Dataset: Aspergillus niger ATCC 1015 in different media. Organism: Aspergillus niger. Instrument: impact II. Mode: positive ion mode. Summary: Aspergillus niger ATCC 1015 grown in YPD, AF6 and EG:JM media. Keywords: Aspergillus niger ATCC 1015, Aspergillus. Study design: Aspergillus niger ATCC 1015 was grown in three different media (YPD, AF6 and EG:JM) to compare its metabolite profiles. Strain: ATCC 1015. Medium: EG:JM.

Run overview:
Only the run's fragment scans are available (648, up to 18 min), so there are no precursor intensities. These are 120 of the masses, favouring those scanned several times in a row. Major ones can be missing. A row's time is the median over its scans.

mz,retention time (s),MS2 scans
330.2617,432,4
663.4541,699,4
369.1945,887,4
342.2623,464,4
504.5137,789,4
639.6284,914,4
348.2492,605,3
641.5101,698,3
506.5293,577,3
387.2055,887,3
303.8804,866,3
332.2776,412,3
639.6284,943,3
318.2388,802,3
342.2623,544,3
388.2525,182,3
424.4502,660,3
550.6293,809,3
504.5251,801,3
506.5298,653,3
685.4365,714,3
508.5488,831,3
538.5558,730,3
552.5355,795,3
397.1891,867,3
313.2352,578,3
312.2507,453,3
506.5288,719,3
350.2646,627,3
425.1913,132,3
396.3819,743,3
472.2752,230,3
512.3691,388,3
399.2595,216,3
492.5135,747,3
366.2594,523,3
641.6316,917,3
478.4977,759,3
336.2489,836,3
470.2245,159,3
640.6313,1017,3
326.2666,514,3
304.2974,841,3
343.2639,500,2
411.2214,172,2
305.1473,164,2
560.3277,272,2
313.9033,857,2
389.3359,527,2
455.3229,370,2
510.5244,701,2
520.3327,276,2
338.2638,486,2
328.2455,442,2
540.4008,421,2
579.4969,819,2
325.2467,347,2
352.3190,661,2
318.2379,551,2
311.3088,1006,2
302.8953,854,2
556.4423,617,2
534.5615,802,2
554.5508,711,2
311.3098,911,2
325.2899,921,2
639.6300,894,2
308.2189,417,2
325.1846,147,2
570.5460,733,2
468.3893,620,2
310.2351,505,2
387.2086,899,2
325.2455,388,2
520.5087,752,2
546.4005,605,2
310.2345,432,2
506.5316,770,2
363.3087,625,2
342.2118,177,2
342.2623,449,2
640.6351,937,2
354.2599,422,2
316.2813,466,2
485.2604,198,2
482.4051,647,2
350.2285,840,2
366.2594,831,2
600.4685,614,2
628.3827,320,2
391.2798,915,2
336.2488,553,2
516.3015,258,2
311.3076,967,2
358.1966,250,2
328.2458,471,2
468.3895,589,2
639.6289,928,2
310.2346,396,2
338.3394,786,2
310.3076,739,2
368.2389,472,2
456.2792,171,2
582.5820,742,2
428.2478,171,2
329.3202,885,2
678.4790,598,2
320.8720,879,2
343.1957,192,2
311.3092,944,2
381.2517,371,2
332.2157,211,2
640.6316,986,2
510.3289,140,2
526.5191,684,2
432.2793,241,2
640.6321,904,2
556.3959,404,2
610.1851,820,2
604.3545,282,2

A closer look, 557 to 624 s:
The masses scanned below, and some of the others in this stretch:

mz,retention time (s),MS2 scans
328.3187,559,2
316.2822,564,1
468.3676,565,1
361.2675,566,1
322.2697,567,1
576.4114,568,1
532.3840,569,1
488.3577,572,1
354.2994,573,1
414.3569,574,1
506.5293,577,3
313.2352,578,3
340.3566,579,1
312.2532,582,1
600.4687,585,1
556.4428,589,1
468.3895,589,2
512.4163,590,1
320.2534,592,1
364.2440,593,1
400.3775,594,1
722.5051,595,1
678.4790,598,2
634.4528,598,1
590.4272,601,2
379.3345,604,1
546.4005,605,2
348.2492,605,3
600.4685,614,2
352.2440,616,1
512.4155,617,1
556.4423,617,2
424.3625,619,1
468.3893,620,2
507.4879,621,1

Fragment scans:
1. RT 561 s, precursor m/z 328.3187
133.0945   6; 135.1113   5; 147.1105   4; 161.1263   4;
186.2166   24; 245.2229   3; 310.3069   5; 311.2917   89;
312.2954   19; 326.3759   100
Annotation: Best ion formula, uncertain: C20H42NO2+. Some main peaks are unassigned, so the spectrum may be mixed.

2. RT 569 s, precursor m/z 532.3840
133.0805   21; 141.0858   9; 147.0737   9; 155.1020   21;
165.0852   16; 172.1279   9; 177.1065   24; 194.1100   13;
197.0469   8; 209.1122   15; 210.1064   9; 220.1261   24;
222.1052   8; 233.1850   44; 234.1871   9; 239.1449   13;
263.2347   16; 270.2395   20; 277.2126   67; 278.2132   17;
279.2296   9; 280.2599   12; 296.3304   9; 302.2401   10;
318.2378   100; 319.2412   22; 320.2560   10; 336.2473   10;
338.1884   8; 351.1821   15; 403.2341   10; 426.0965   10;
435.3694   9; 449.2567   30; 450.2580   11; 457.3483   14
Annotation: Ion formula C28H54NO8+; adduct and structure open. A better scan would help confirm this. Some main peaks are unassigned, so the spectrum may be mixed.

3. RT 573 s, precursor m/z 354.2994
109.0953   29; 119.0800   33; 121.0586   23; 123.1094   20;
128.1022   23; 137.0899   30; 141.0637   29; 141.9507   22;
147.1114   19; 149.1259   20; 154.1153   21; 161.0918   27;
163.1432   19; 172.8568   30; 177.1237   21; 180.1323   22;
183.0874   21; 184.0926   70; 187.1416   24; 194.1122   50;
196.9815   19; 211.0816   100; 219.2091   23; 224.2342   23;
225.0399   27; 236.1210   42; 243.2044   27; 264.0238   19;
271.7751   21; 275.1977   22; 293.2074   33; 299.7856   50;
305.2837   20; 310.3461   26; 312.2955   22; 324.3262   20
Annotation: Best ion formula, uncertain: C21H40NO3+. Some main peaks are unassigned, so the spectrum may be mixed.

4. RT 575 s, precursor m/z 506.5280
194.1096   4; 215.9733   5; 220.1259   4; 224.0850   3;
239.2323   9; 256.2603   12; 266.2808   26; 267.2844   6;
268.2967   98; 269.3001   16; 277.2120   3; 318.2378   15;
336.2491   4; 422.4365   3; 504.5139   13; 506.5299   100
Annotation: Best ion formula, uncertain: C34H68NO+. Estimated probability 0.69.
Peaks: 506.5299 C34H68NO+ (precursor); 268.2967 C18H38N+
Chance of each structure for C34H67NO [M+H]+: N-[(Z)-octadec-9-enyl]hexadecanamide, CCCCCCCCC=CCCCCCCCCNC(=O)CCCCCCCCCCCCCCC, p=0.33; something else, p=0.67

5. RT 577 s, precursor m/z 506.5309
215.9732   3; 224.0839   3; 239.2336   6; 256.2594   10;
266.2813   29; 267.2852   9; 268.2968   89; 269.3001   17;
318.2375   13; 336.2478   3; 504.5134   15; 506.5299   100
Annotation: Best ion formula, uncertain: C34H68NO+. Estimated probability 0.69.
Peaks: 506.5299 C34H68NO+ (precursor); 268.2968 C18H38N+; 266.2813 C18H36N+
Chance of each structure for C34H67NO [M+H]+: N-[(Z)-octadec-9-enyl]hexadecanamide, CCCCCCCCC=CCCCCCCCCNC(=O)CCCCCCCCCCCCCCC, p=0.33; something else, p=0.67

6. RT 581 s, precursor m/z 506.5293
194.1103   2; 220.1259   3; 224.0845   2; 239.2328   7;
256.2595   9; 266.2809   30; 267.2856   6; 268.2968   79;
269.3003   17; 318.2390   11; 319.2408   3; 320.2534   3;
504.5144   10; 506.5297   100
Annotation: Best ion formula, uncertain: C34H68NO+. Estimated probability 0.69.
Peaks: 506.5297 C34H68NO+ (precursor); 268.2968 C18H38N+
Chance of each structure for C34H67NO [M+H]+: N-[(Z)-octadec-9-enyl]hexadecanamide, CCCCCCCCC=CCCCCCCCCNC(=O)CCCCCCCCCCCCCCC, p=0.33; something else, p=0.67

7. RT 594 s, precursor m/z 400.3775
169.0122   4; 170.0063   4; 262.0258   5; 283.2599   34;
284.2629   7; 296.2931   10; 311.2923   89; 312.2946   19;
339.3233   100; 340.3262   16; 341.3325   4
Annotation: Best ion formula, uncertain: C24H50NO3+. Estimated probability 0.88.
Peaks: 339.3233 C22H43O2+ loss of C2H7NO; 311.2923 C20H39O2+ loss of C4H11NO; 296.2931 C19H38NO+ loss of C5H12O2; 283.2599 C18H35O2+ loss of C6H15NO

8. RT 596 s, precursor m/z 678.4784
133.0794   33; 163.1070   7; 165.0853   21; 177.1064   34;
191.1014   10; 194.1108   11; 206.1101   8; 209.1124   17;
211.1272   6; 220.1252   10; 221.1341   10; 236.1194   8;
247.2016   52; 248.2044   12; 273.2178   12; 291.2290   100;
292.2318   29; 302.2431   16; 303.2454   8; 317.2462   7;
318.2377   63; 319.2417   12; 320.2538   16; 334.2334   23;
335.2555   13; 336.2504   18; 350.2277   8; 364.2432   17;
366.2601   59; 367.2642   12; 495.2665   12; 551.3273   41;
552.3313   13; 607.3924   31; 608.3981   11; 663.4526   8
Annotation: Best ion formula, uncertain: C35H68NO11+. Estimated probability 0.54.
Peaks: 335.2555 C21H35O3+; 317.2462 C21H33O2+; 291.2290 C19H31O2+; 221.1341 C17H17+

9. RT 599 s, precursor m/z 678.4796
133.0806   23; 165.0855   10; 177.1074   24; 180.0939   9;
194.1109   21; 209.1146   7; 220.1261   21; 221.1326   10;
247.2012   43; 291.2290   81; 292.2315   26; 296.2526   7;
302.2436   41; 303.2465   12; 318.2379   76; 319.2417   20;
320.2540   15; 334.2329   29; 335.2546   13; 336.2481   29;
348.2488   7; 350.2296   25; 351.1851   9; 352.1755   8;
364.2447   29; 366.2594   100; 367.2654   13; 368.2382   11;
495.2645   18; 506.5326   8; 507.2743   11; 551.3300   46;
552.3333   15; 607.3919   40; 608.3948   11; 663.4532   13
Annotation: Best ion formula, uncertain: C35H68NO11+. Estimated probability 0.54.
Peaks: 507.2743 C24H43O11+ loss of C11H25N; 368.2382 C27H30N+; 352.1755 C18H26NO6+; 335.2546 C21H35O3+; 291.2290 C19H31O2+; 221.1326 C17H17+

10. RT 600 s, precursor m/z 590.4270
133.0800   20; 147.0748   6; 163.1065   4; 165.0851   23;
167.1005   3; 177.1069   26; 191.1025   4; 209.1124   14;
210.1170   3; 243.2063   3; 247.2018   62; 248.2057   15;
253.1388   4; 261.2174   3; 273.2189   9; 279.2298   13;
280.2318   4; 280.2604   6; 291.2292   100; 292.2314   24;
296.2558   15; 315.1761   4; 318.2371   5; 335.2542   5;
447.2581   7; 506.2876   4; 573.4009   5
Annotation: Ion formula C31H60NO9+; adduct and structure open. A better scan would help confirm this. Some main peaks are unassigned, so the spectrum may be mixed.

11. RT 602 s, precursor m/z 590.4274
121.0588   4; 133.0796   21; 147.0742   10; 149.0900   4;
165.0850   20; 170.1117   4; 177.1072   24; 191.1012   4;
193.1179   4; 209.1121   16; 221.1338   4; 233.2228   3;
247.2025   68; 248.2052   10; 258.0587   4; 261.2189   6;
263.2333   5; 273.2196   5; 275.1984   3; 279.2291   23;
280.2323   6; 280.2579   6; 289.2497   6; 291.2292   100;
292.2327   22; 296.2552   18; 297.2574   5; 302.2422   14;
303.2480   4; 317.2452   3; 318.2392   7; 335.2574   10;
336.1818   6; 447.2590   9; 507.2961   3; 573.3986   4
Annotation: Ion formula C31H60NO9+; adduct and structure open. A better scan would help confirm this.

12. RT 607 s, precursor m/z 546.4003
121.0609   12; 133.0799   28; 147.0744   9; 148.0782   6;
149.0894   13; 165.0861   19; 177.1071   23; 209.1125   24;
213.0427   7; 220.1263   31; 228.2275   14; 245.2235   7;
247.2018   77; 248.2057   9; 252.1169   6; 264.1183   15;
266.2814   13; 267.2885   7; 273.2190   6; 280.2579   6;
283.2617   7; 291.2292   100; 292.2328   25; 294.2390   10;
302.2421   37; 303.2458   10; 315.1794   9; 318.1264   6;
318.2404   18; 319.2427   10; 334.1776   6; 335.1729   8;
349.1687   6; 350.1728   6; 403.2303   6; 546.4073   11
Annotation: Ion formula C29H56NO8+; adduct and structure open. A better scan would help confirm this.

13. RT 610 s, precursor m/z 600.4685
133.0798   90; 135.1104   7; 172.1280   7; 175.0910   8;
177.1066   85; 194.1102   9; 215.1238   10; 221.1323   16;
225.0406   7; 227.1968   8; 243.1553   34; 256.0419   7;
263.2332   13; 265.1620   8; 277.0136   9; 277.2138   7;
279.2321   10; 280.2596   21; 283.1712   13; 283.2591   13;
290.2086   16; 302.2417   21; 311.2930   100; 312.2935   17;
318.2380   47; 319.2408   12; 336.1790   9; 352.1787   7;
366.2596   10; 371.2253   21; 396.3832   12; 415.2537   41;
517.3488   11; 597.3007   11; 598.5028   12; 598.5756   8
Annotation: Ion formula C30H66NO10+; adduct and structure open. A better scan would help confirm this.

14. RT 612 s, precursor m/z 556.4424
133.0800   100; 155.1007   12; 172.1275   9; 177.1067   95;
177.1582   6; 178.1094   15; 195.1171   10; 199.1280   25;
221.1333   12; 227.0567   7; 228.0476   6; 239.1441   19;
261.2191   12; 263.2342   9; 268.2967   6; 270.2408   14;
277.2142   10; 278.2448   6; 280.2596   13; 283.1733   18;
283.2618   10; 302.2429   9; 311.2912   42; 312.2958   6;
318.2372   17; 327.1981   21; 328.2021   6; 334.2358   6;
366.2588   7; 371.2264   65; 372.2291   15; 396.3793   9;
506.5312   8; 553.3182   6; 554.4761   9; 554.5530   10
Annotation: Best ion formula, uncertain: C28H62NO9+. Some main peaks are unassigned, so the spectrum may be mixed.

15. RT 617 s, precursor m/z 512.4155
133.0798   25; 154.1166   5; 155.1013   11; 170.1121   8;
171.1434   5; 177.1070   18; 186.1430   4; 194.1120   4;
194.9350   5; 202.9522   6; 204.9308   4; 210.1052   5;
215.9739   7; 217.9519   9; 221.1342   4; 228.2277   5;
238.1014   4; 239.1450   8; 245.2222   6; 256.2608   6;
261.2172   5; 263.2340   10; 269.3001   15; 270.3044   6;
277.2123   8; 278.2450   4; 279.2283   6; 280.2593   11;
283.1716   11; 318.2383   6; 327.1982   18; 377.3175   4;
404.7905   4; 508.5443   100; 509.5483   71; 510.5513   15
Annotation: Best ion formula, uncertain: C26H58NO8+. A better scan would help confirm this. Some main peaks are unassigned, so the spectrum may be mixed.

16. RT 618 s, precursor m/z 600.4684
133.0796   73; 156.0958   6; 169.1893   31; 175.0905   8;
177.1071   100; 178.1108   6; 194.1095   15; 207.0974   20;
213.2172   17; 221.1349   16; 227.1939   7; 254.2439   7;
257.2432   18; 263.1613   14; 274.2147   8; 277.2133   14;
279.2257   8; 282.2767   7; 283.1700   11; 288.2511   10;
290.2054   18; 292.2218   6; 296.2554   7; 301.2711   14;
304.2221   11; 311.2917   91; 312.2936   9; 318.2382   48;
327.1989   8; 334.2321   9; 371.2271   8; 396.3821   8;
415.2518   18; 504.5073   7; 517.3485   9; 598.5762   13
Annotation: Best ion formula, uncertain: C30H66NO10+. Some main peaks are unassigned, so the spectrum may be mixed.

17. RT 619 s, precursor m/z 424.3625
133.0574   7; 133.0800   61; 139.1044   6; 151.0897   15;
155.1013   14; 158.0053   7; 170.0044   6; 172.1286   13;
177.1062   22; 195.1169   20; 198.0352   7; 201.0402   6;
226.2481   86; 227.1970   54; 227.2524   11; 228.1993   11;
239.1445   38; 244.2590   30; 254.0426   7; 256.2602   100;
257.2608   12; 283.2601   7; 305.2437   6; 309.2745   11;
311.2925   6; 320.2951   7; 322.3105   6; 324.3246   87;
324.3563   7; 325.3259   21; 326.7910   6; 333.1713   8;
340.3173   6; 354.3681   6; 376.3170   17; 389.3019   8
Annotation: Best ion formula, uncertain: C22H50NO6+.

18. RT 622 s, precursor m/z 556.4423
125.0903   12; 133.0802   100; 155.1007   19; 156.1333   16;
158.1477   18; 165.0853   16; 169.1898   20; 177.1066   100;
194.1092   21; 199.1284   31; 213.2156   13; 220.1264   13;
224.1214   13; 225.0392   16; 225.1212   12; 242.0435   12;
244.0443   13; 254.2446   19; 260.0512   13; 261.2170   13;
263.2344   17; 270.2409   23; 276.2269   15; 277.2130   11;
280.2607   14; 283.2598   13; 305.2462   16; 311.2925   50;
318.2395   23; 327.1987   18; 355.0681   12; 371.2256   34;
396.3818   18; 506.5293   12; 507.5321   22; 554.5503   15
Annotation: Best ion formula, uncertain: C28H62NO9+. A better scan would help confirm this. Some main peaks are unassigned, so the spectrum may be mixed.

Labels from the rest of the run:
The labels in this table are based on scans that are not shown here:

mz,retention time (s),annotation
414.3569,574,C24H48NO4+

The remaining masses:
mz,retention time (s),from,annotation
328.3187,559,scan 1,tentatively C20H42NO2+ (the spectrum may be mixed)
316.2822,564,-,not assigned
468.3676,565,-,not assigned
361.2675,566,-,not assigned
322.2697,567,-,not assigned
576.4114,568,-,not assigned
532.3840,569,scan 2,probably C28H54NO8+ (the spectrum may be mixed)
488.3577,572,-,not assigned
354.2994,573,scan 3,tentatively C21H40NO3+ (the spectrum may be mixed)
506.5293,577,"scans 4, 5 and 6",tentatively C34H68NO+
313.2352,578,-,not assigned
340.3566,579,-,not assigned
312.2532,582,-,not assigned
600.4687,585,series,"likely an ethoxylated polymer, one of a series 44.026 Da apart in neutral mass"
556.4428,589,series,"likely an ethoxylated polymer, one of a series 44.026 Da apart in neutral mass"
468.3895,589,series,"likely an ethoxylated polymer, one of a series 44.026 Da apart in neutral mass"
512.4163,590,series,"likely an ethoxylated polymer, one of a series 44.026 Da apart in neutral mass"
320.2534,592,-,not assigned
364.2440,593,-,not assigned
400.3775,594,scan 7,tentatively C24H50NO3+
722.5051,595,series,"likely an ethoxylated polymer, one of a series 44.026 Da apart in neutral mass"
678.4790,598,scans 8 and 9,"tentatively C35H68NO11+, in a PEG-type series, so probably a contaminant"
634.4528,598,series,"likely an ethoxylated polymer, one of a series 44.026 Da apart in neutral mass"
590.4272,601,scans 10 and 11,"probably C31H60NO9+ (the spectrum may be mixed), in a PEG-type series, so probably a contaminant"
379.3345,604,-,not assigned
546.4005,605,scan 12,"probably C29H56NO8+, in a PEG-type series, so probably a contaminant"
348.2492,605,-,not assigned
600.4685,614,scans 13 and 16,"probably C30H66NO10+, in a PEG-type series, so probably a contaminant"
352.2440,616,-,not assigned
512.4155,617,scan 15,"tentatively C26H58NO8+ (the spectrum may be mixed), in a PEG-type series, so probably a contaminant"
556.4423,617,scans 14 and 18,"tentatively C28H62NO9+ (the spectrum may be mixed), in a PEG-type series, so probably a contaminant"
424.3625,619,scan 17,"tentatively C22H50NO6+, in a PEG-type series, so probably a contaminant"
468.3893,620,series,"likely an ethoxylated polymer, one of a series 44.026 Da apart in neutral mass"
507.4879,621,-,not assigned